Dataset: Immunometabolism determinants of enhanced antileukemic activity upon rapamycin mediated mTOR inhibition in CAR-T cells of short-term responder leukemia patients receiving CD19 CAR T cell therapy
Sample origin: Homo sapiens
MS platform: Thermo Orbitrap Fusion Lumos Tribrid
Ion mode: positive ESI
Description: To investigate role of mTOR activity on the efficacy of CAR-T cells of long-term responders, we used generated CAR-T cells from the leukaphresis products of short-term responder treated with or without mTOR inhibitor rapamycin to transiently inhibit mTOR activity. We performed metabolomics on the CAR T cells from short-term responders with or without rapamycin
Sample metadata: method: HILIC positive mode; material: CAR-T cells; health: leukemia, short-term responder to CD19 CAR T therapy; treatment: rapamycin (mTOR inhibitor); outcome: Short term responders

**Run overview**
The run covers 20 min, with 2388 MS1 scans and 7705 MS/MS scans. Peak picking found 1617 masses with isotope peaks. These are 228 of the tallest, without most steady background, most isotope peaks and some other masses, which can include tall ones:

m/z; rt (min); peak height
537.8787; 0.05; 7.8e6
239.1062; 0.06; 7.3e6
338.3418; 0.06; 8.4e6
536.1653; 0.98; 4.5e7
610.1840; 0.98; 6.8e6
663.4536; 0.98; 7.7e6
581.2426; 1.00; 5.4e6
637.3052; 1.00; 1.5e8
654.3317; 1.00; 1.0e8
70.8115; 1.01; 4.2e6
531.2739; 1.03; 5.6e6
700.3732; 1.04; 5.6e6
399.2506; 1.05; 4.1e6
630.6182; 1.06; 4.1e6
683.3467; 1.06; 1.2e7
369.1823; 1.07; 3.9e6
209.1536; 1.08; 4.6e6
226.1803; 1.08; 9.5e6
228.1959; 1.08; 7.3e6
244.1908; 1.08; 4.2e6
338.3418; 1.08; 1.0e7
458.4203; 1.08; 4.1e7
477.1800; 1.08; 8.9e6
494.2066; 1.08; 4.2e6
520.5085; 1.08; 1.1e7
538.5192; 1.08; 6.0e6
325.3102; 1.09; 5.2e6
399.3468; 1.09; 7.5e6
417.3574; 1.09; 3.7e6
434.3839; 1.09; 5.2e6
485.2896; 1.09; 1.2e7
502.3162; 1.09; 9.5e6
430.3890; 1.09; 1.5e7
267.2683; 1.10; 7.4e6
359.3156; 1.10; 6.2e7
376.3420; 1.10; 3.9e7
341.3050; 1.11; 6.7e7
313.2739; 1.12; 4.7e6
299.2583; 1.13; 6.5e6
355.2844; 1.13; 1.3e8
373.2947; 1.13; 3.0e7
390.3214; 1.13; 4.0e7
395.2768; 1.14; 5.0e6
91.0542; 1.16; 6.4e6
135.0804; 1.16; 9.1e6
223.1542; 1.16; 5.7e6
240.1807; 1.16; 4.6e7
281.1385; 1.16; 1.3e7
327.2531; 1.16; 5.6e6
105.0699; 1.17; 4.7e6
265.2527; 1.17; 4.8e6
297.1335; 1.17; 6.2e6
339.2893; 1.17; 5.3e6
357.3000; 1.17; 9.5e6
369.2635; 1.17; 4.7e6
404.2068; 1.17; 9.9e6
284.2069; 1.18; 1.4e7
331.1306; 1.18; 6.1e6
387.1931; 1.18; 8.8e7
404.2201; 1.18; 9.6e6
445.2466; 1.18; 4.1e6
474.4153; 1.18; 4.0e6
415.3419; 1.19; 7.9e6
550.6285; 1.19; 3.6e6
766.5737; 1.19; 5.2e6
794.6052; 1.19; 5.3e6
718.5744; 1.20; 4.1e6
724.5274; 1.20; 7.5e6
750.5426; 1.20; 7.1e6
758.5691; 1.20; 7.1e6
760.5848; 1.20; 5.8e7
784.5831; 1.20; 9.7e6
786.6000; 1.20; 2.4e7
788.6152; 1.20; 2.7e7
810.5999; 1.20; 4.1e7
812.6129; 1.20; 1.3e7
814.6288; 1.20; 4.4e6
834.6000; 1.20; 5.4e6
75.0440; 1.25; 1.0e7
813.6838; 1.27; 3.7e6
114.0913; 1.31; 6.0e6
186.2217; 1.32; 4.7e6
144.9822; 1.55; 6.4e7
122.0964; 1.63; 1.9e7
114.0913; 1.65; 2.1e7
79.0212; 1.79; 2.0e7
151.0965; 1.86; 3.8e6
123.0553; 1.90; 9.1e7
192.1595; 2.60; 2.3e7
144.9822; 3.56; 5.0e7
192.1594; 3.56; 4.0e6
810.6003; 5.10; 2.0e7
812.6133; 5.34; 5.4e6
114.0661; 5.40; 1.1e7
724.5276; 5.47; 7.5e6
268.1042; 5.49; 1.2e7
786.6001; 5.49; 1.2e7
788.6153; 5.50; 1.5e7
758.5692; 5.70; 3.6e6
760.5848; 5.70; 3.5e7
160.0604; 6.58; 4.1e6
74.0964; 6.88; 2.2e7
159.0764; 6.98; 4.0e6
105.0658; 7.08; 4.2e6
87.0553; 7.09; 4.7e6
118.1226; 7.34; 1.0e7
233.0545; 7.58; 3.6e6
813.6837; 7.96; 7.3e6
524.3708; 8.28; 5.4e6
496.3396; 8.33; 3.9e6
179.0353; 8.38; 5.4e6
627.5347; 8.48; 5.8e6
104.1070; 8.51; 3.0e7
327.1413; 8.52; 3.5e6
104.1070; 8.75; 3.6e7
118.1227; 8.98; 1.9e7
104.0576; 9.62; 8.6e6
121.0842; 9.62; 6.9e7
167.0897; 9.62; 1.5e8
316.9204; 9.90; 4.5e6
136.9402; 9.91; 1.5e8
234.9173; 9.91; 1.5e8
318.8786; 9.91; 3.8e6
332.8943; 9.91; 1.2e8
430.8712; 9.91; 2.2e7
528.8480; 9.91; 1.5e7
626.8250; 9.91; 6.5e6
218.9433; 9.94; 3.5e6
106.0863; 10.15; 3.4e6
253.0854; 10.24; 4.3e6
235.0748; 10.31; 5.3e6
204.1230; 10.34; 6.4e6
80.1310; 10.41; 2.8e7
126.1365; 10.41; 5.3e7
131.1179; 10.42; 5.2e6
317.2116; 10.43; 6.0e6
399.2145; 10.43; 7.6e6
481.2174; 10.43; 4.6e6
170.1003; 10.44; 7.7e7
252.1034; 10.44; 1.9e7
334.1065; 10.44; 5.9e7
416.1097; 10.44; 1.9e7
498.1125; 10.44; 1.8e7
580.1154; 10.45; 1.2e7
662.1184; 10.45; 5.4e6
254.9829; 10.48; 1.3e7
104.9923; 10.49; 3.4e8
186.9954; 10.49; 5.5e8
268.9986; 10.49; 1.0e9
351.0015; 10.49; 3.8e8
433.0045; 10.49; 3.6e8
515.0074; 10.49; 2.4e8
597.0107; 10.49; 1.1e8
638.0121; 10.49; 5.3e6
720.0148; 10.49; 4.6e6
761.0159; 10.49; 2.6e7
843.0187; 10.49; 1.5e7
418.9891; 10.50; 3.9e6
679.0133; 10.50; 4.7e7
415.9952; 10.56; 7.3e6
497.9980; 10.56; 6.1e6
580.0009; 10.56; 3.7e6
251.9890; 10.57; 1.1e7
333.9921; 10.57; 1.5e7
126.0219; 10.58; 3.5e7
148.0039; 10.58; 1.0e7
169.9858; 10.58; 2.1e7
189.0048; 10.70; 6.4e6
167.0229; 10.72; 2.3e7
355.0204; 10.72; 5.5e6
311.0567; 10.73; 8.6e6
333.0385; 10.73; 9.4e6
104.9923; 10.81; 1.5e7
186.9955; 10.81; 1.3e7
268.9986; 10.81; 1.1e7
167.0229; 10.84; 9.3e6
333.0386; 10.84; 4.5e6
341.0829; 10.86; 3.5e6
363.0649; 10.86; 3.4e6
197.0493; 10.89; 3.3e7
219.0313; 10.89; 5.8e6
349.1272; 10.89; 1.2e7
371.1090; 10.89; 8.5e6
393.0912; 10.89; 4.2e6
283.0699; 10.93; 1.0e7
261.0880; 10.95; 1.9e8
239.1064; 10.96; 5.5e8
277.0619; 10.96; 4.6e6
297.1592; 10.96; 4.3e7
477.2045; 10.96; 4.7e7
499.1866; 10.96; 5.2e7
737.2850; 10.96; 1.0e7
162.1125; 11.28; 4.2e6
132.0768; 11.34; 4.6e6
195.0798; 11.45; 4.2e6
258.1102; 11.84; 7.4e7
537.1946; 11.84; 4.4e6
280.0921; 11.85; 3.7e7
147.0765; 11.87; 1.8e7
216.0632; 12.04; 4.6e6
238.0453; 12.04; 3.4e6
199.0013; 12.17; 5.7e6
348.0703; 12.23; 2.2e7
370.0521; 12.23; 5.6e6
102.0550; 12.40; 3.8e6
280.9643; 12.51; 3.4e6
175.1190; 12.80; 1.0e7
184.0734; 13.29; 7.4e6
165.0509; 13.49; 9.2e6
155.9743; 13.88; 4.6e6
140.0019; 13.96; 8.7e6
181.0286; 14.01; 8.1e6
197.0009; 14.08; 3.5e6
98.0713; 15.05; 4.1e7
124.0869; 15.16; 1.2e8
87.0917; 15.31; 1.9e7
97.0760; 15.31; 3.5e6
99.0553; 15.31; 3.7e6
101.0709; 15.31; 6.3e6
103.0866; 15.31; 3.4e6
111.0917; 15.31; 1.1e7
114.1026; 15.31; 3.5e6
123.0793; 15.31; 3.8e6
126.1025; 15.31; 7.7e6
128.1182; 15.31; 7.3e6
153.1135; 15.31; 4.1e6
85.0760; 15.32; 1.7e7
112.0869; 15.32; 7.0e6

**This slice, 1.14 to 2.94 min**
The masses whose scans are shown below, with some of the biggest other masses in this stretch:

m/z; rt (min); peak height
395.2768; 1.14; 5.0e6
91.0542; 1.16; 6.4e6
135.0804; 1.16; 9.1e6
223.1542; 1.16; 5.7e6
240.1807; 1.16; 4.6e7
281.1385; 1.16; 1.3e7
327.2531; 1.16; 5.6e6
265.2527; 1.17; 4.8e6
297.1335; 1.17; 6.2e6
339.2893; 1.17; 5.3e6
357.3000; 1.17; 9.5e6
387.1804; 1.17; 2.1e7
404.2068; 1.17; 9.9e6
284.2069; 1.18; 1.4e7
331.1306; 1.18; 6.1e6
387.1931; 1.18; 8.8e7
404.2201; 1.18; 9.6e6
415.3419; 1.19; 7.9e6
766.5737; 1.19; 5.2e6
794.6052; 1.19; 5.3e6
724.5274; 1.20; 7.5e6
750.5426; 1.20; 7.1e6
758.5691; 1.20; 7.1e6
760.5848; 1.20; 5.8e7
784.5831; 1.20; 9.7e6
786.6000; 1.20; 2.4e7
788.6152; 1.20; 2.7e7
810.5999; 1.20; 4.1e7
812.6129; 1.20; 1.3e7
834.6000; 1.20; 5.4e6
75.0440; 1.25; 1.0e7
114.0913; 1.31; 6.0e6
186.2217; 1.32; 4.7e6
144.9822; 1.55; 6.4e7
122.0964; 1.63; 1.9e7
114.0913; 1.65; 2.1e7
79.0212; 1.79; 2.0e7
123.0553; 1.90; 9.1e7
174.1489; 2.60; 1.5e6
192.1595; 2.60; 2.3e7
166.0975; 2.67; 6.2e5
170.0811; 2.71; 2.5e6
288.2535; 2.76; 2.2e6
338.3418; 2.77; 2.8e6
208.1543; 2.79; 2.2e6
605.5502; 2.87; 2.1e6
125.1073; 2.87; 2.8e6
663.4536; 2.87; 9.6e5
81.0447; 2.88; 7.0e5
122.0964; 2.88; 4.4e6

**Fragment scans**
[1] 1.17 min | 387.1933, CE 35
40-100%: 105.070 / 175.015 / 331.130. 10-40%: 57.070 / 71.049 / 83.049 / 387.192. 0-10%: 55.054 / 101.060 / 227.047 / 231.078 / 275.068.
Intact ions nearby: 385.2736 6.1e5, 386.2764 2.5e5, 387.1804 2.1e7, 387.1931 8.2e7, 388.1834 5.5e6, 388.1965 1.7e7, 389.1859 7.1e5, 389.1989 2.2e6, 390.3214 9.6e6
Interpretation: Neutral losses: C4H8 to 331.130. Tentative formulas, best first: C19H32O6P+, score 0.68. Under C19H32O6P+: fragment formulas: 331.130 C15H24O6P+, 275.068 C11H16O6P+, 231.078 C10H16O4P+, 227.047 C10H12O4P+, 175.015 C6H8O4P+, 105.070 C8H9+, 101.060 C5H9O2+, 83.049 C5H7O+, 71.049 C4H7O+, 57.070 C4H9+.

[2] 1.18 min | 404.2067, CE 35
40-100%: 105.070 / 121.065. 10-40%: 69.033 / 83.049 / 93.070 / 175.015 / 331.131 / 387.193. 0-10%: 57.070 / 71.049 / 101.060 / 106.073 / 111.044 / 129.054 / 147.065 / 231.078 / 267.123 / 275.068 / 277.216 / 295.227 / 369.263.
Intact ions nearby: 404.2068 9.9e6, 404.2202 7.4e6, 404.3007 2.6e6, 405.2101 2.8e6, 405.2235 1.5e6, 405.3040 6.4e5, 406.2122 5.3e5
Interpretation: Tentatively Cc1ccc(C2OC3COC(c4ccc(C)cc4)OC3C(C(O)CO)O2)cc1 or a related isomer (C22H26O6, [M+NH4]+). The spectrum may be mixed.
Peak formulas, by exact mass: 57.070 = C4H9+; 69.033 = C4H5O+; 71.049 = C4H7O+; 83.049 = C5H7O+; 93.070 = C7H9+; 105.070 = C8H9+; 121.065 = C8H9O+; 129.054 = C6H9O3+; 147.065 = C6H11O4+
Structure candidates for C22H26O6 [M+NH4]+, most likely first: Cc1ccc(C2OC3COC(c4ccc(C)cc4)OC3C(C(O)CO)O2)cc1: 0.28; Cc1ccc(C2OCC(C(O)C(O)C3COC(c4ccc(C)cc4)O3)O2)cc1: 0.12; Cc1ccccc1C1OC2COC(c3ccccc3C)OC2C(C(O)CO)O1: 0.05; Cc1ccccc1C1(C)OC2COC(c3ccccc3)OC2C(C(O)CO)O1: 0.05; Cc1ccc(C2OCC(C3OC(c4ccc(C)cc4)OC3C(O)CO)O2)cc1: 0.04; other: 0.46

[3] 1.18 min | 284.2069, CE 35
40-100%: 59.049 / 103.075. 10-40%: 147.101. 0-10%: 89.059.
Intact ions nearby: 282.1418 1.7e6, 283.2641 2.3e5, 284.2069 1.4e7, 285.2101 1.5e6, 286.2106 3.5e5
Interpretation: Likely 2,5,8,11,14,17-Hexaoxaoctadecane, COCCOCCOCCOCCOCCOC (C12H26O6, [M+NH4]+). Likely class: Organooxygen compounds.
Peak formulas, by exact mass: 59.049 = C3H7O+; 103.075 = C5H11O2+ (*CCOCCOC); 147.101 = C7H15O3+ (*CCOCCOCCOC)
Structure candidates for C12H26O6 [M+NH4]+, most likely first: 2,5,8,11,14,17-Hexaoxaoctadecane, COCCOCCOCCOCCOCCOC: 0.86; other: 0.14

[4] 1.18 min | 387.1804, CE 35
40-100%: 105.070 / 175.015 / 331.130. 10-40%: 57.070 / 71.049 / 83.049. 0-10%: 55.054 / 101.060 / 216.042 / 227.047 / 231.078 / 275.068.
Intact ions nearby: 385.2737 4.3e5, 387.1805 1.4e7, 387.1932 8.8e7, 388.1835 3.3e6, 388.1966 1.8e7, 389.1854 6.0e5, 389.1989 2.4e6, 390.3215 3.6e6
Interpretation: Comes out with scan 2, and the two masses fit one molecule, C22H26O6, as [M+NH4]+ there and [M+H]+ here. The ion is then C22H27O6+.

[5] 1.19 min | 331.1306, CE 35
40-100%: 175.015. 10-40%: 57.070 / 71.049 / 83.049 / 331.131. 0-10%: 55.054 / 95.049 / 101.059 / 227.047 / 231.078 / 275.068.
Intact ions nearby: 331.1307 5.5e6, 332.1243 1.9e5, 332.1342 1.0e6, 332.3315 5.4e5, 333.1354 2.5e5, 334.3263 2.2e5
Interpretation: Tentative formulas, best first: C15H24O6P+, score 0.77; C20H20NaO3+, score 0.16. Top candidate: [M+H]+ of C15H23O6P. Under C15H24O6P+: assigned ions: 275.068 C11H16O6P+, 231.078 C10H16O4P+, 175.015 C6H8O4P+, 101.059 C5H9O2+, 95.049 C6H7O+, 83.049 C5H7O+, 71.049 C4H7O+, 57.070 C4H9+, 55.054 C4H7+.

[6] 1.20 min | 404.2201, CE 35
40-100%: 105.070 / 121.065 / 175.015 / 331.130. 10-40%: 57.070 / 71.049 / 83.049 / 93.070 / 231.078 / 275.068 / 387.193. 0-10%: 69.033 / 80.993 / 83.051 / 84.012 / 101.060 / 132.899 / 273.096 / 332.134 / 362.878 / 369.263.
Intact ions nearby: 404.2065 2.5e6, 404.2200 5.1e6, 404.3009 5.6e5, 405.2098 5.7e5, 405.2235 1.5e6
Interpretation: Neutral losses: NH3 to 387.193. Small ions: 121.065 C8H9O+, 105.070 C8H9+, 101.060 C5H9O2+, 93.070 C7H9+, 83.049 C5H7O+, 71.049 C4H7O+, 69.033 C4H5O+, 57.070 C4H9+. Tentative formulas, best first: C19H35NO6P+, score 0.12.

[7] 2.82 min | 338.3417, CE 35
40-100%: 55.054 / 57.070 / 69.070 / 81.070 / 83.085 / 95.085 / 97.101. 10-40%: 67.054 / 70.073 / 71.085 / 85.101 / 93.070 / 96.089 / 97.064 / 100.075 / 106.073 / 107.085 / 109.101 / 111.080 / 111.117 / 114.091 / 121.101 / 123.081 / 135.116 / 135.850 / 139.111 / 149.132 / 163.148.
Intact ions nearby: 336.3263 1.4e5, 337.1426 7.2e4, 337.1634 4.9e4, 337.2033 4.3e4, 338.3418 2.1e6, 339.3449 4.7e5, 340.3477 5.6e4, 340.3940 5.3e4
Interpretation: [M+H]+ of C22H43NO. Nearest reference: FA 22:1 amide; the fit is partial. Belongs to fatty acid amide.
Peak formulas, by exact mass: 55.054 = C4H7+; 57.070 = C4H9+; 67.054 = C5H7+; 69.070 = C5H9+; 71.085 = C5H11+; 81.070 = C6H9+; 83.085 = C6H11+; 85.101 = C6H13+; 93.070 = C7H9+; 95.085 = C7H11+; 97.064 = C6H9O+; 97.101 = C7H13+; 100.075 = C5H10NO+; 107.085 = C8H11+; 109.101 = C8H13+; 111.080 = C7H11O+; 111.117 = C8H15+; 114.091 = C6H12NO+; 121.101 = C9H13+; 135.116 = C10H15+; 139.111 = C9H15O+; 149.132 = C11H17+; 163.148 = C12H19+

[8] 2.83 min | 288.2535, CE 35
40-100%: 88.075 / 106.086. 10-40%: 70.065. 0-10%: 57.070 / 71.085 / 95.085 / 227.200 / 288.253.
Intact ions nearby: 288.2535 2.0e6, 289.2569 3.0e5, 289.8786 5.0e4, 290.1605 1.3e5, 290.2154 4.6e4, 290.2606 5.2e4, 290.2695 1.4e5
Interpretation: Lauryl diethanolamide, C16H33NO3, [M+H]+, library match (level 2). SMILES C(CCCC)CCCCCCC(=O)N(CCO)CCO Branching and double-bond position are not determined by this spectrum. (Lipids and lipid-like molecules > Fatty Acyls).
Peak formulas, by exact mass: 57.070 = C4H9+; 70.065 = C4H8N+; 71.085 = C5H11+; 88.075 = C4H10NO+; 95.085 = C7H11+; 106.086 = C4H12NO2+; 227.200 = C14H27O2+; 288.253 = C16H34NO3+ (precursor)

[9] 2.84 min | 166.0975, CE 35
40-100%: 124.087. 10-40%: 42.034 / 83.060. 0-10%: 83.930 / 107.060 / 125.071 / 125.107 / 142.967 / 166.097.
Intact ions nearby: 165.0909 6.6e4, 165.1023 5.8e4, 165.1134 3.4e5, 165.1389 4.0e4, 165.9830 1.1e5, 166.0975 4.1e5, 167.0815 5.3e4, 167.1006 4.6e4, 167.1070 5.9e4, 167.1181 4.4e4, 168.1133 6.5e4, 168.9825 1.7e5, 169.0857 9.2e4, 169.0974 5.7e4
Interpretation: Ion C8H12N3O+, likely [M+H]+ of C8H11N3O; structure open. Likely class: Organonitrogen compounds.
Peak formulas, by exact mass: 42.034 = C2H4N+; 83.060 = C4H7N2+; 107.060 = C6H7N2+; 124.087 = C6H10N3+; 125.071 = C6H9N2O+; 166.097 = C8H12N3O+ (precursor)

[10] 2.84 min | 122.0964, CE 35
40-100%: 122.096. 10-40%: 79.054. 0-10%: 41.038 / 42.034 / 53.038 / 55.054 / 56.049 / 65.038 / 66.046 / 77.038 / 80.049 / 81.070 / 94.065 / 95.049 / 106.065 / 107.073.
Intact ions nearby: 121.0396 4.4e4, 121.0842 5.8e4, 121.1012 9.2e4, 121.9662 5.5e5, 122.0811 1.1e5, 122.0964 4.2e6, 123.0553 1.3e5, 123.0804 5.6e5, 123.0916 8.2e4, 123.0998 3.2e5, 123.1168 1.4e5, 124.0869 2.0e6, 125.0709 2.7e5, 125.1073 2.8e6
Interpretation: Ion C8H12N+, likely [M+H]+ of C8H11N; structure open. Likely class: Pyridines and derivatives.
Peak formulas, by exact mass: 41.038 = C3H5+; 53.038 = C4H5+; 65.038 = C5H5+; 77.038 = C6H5+; 79.054 = C6H7+; 81.070 = C6H9+; 106.065 = C7H8N+; 107.073 = C7H9N+•; 122.096 = C8H12N+ (precursor)
Structure candidates for C8H11N [M+H]+, most likely first: 2,4,6-Trimethylpyridine, Cc1cc(C)nc(C)c1: 0.31; 2,3,6-trimethylpyridine, Cc1ccc(C)c(C)n1: 0.06; other: 0.63

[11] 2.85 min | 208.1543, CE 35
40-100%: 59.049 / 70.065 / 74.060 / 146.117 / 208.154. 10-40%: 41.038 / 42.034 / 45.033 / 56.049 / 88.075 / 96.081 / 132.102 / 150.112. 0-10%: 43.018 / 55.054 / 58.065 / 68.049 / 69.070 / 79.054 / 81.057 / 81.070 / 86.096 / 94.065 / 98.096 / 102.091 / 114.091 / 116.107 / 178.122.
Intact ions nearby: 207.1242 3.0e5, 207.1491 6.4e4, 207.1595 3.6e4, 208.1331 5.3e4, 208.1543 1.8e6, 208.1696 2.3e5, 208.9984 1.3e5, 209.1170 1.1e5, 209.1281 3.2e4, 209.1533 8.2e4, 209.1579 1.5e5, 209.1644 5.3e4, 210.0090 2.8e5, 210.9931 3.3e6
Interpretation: Ion formula C9H22NO4+; adduct and structure open.
Peak formulas, by exact mass: 41.038 = C3H5+; 42.034 = C2H4N+; 43.018 = C2H3O+; 45.033 = C2H5O+; 55.054 = C4H7+; 56.049 = C3H6N+; 58.065 = C3H8N+; 59.049 = C3H7O+; 68.049 = C4H6N+; 69.070 = C5H9+; 70.065 = C4H8N+; 74.060 = C3H8NO+; 79.054 = C6H7+; 81.070 = C6H9+; 86.096 = C5H12N+; 88.075 = C4H10NO+; 94.065 = C6H8N+; 96.081 = C6H10N+; 98.096 = C6H12N+; 114.091 = C6H12NO+; 132.102 = C6H14NO2+; 146.117 = C7H16NO2+; 150.112 = C6H16NO3+; 208.154 = C9H22NO4+ (precursor)

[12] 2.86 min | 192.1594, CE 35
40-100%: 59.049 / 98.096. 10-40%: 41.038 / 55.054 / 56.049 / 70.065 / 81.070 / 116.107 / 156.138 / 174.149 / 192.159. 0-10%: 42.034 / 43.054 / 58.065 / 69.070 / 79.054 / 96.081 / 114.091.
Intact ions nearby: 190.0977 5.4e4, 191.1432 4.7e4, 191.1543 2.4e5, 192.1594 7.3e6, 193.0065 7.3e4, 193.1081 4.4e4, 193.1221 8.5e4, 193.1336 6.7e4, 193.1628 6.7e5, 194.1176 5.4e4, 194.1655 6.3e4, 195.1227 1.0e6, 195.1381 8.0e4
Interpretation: Level 2: Triisopropanolamine | C9H21NO3 | [M+H]+ | CC(O)CN(CC(C)O)CC(C)O.
Peak formulas, by exact mass: 41.038 = C3H5+; 42.034 = C2H4N+; 43.054 = C3H7+; 55.054 = C4H7+; 56.049 = C3H6N+; 58.065 = C3H8N+; 59.049 = C3H7O+; 69.070 = C5H9+; 70.065 = C4H8N+; 79.054 = C6H7+; 81.070 = C6H9+; 96.081 = C6H10N+; 98.096 = C6H12N+; 114.091 = C6H12NO+; 116.107 = C6H14NO+; 156.138 = C9H18NO+; 174.149 = C9H20NO2+; 192.159 = C9H22NO3+ (precursor)

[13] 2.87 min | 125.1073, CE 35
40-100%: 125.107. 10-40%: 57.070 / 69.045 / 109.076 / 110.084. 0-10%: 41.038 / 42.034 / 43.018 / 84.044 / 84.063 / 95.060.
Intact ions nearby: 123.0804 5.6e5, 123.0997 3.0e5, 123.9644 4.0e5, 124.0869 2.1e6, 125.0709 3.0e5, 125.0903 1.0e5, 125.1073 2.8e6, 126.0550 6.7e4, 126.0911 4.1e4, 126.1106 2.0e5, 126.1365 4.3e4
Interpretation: Ion formula C7H13N2+; adduct and structure open. Likely class: Azoles.
Peak formulas, by exact mass: 41.038 = C3H5+; 42.034 = C2H4N+; 57.070 = C4H9+; 69.045 = C3H5N2+; 95.060 = C5H7N2+; 109.076 = C6H9N2+; 125.107 = C7H13N2+ (precursor)

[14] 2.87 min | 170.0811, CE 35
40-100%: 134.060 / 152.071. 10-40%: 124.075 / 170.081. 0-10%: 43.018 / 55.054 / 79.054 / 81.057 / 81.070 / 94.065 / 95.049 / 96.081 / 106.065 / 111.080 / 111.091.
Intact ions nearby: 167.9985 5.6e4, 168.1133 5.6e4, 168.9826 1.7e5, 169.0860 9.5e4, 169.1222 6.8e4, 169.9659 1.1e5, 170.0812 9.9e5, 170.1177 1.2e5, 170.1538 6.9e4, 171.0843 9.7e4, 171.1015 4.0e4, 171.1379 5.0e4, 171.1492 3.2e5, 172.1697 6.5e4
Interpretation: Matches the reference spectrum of pyridoxine. Formula C8H11NO3, ion [M+H]+, structure Cc1ncc(CO)c(CO)c1O.
Peak formulas, by exact mass: 79.054 = C6H7+; 94.065 = C6H8N+; 95.049 = C6H7O+; 96.081 = C6H10N+; 106.065 = C7H8N+; 124.075 = C7H10NO+; 134.060 = C8H8NO+; 152.071 = C8H10NO2+; 170.081 = C8H12NO3+ (precursor)

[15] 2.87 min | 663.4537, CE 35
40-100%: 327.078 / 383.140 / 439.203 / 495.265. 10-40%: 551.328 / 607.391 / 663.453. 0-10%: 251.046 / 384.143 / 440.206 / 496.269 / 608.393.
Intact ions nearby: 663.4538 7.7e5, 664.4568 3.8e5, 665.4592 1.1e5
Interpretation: C42H63O4P, [M+H]+: Tris(2,4-di-tert-butylphenyl)phosphate or an isomer (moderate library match). CC(C)(C)c1cc(C(C)(C)C)ccc1OP(=O)(Oc1ccc(C(C)(C)C)cc1C(C)(C)C)Oc1ccc(C(C)(C)C)cc1C(C)(C)C.
Peak formulas, by exact mass: 327.078 = C18H16O4P+; 383.140 = C22H24O4P+; 439.203 = C26H32O4P+; 495.265 = C30H40O4P+; 551.328 = C34H48O4P+; 607.391 = C38H56O4P+; 663.453 = C42H64O4P+ (precursor)

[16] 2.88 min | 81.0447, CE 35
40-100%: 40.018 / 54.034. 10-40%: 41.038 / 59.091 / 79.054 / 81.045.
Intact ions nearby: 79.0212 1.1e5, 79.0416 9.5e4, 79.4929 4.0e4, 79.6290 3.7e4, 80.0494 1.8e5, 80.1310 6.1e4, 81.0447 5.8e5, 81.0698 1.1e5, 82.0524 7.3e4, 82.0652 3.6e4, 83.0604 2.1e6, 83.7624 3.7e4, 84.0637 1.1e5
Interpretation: Ion formula C4H5N2+; adduct and structure open.
Peak formulas, by exact mass: 40.018 = C2H2N+; 41.038 = C3H5+; 54.034 = C3H4N+; 81.045 = C4H5N2+ (precursor)

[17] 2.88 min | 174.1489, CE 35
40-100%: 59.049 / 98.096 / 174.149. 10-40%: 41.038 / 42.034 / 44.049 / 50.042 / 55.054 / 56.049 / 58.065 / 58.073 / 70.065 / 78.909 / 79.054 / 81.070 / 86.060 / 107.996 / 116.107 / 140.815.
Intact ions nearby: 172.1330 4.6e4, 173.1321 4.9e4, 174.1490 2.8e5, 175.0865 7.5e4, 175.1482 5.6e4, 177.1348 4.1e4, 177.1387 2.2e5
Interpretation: Elutes with scan 12, and the two masses fit one molecule, C9H21NO3, as [M+H]+ there and [M+H-H2O]+ here. That would make the ion C9H20NO2+.
Peak formulas, by exact mass: 41.038 = C3H5+; 42.034 = C2H4N+; 44.049 = C2H6N+; 55.054 = C4H7+; 56.049 = C3H6N+; 58.065 = C3H8N+; 59.049 = C3H7O+; 70.065 = C4H8N+; 79.054 = C6H7+; 81.070 = C6H9+; 86.060 = C4H8NO+; 98.096 = C6H12N+; 116.107 = C6H14NO+; 174.149 = C9H20NO2+ (precursor)
Structure candidates, most likely first: Triisopropanolamine, CC(O)CN(CC(C)O)CC(C)O as [M+H-H2O]+: 0.27; 1-(2,6-dimethylmorpholin-4-yl)propan-2-ol, CC(O)CN1CC(C)OC(C)C1 as [M+H]+: 0.13; 1-(2-ethyl-5-methyl-1,3-oxazolidin-3-yl)propan-2-ol, CCC1OC(C)CN1CC(C)O as [M+H]+: 0.03; other: 0.57

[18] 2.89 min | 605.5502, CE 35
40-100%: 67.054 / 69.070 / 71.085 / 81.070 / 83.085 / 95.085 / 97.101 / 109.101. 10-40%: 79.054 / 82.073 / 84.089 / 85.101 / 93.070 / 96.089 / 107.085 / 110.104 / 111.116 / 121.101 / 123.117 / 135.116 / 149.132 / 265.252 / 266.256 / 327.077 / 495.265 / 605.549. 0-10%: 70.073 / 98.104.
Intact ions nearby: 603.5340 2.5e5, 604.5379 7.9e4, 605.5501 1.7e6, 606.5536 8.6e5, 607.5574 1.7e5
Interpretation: Ion formula C39H73O4+; adduct and structure open. Likely class: Glycerolipids.
Peak formulas, by exact mass: 67.054 = C5H7+; 69.070 = C5H9+; 71.085 = C5H11+; 79.054 = C6H7+; 81.070 = C6H9+; 83.085 = C6H11+; 85.101 = C6H13+; 93.070 = C7H9+; 95.085 = C7H11+; 97.101 = C7H13+; 107.085 = C8H11+; 109.101 = C8H13+; 111.116 = C8H15+; 121.101 = C9H13+; 123.117 = C9H15+; 135.116 = C10H15+; 149.132 = C11H17+; 265.252 = C18H33O+; 605.549 = C39H73O4+ (precursor)

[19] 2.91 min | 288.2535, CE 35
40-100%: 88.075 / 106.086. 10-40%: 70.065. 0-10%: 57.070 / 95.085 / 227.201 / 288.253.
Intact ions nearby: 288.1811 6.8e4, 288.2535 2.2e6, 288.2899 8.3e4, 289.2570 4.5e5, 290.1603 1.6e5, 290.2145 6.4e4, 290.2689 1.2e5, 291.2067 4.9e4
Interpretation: Putatively Lauryl diethanolamide (C16H33NO3, [M+H]+): CCCCCCCCCCCC(=O)N(CCO)CCO Chain, branch and double-bond positions are not determined.
Peak formulas, by exact mass: 57.070 = C4H9+; 70.065 = C4H8N+; 88.075 = C4H10NO+; 95.085 = C7H11+; 106.086 = C4H12NO2+; 227.201 = C14H27O2+; 288.253 = C16H34NO3+ (precursor)

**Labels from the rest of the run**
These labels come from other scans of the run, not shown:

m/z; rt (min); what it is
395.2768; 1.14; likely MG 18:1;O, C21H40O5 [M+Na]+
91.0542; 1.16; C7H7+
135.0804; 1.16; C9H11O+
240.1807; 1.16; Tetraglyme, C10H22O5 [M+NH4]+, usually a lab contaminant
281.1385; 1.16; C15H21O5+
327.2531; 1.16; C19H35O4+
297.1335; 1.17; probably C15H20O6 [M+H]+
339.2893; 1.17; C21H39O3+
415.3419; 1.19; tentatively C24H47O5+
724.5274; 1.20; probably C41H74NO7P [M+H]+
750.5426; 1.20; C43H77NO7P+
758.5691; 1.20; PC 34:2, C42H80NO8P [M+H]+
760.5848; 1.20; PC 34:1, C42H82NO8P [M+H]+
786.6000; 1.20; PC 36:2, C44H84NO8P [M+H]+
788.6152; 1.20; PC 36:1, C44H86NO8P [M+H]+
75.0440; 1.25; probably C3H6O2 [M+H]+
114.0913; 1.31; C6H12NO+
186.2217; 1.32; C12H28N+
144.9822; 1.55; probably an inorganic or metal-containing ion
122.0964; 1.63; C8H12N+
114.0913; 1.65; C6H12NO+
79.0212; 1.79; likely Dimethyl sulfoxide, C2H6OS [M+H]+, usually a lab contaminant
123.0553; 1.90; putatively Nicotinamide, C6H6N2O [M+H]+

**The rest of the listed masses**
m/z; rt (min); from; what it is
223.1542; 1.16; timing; probably [M+H]+ of the molecule that gives 240.1807 (Tetraglyme), usually a lab contaminant
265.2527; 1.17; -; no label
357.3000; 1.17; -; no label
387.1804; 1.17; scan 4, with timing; probably [M+H]+ of the molecule that gives 404.2068 (C22H26O6)
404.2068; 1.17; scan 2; tentatively Cc1ccc(C2OC3COC(c4ccc(C)cc4)OC3C(C(O)CO)O2)cc1 or an isomer, C22H26O6 [M+NH4]+ (the spectrum may be mixed)
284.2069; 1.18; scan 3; likely 2,5,8,11,14,17-Hexaoxaoctadecane, C12H26O6 [M+NH4]+, usually a lab contaminant
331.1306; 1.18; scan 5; no label
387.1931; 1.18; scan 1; no label
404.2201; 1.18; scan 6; no label
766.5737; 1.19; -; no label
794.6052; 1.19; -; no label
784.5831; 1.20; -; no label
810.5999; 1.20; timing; probably [M+Na]+ of the molecule that gives 788.6152 (PC 36:1)
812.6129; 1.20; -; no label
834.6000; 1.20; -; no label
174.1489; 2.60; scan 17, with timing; probably [M+H-H2O]+ of the molecule that gives 192.1595 (putatively Triisopropanolamine), usually a lab contaminant
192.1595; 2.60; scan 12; putatively Triisopropanolamine, C9H21NO3 [M+H]+, usually a lab contaminant
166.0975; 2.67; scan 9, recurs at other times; probably C8H11N3O [M+H]+ (perhaps background, or a peak's tail)
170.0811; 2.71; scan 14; putatively pyridoxine, C8H11NO3 [M+H]+
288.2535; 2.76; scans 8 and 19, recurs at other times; putatively Lauryl diethanolamide or an isomer, C16H33NO3 [M+H]+, usually a lab contaminant (perhaps background, or a peak's tail)
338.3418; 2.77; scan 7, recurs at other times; tentatively FA 22:1 amide or an isomer, C22H43NO [M+H]+, usually a lab contaminant (perhaps background, or a peak's tail)
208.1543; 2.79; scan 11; C9H22NO4+
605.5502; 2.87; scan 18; C39H73O4+
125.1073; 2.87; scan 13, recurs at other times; C7H13N2+ (perhaps background, or a peak's tail)
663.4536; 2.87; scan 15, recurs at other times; tentatively Tris(2,4-di-tert-butylphenyl)phosphate or an isomer, C42H63O4P [M+H]+, usually a lab contaminant (perhaps background, or a peak's tail)
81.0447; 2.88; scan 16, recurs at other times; C4H5N2+ (perhaps background, or a peak's tail)
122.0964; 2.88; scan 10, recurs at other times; probably C8H11N [M+H]+ (perhaps background, or a peak's tail)

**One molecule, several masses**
- At 1.16 min, 2 masses probably come from one molecule, Tetraglyme (C10H22O5), usually a lab contaminant: 240.1807 [M+NH4]+ and 223.1542 [M+H]+.
- At 1.17 min, 2 masses probably come from one molecule, tentatively Cc1ccc(C2OC3COC(c4ccc(C)cc4)OC3C(C(O)CO)O2)cc1 or an isomer (C22H26O6): 404.2068 [M+NH4]+ and 387.1804 [M+H]+.
- At 1.20 min, 2 masses probably come from one molecule, PC 36:1 (C44H86NO8P): 788.6152 [M+H]+ and 810.5999 [M+Na]+.
- At 2.60 min, 2 masses probably come from one molecule, putatively Triisopropanolamine (C9H21NO3), usually a lab contaminant: 192.1595 [M+H]+ and 174.1489 [M+H-H2O]+.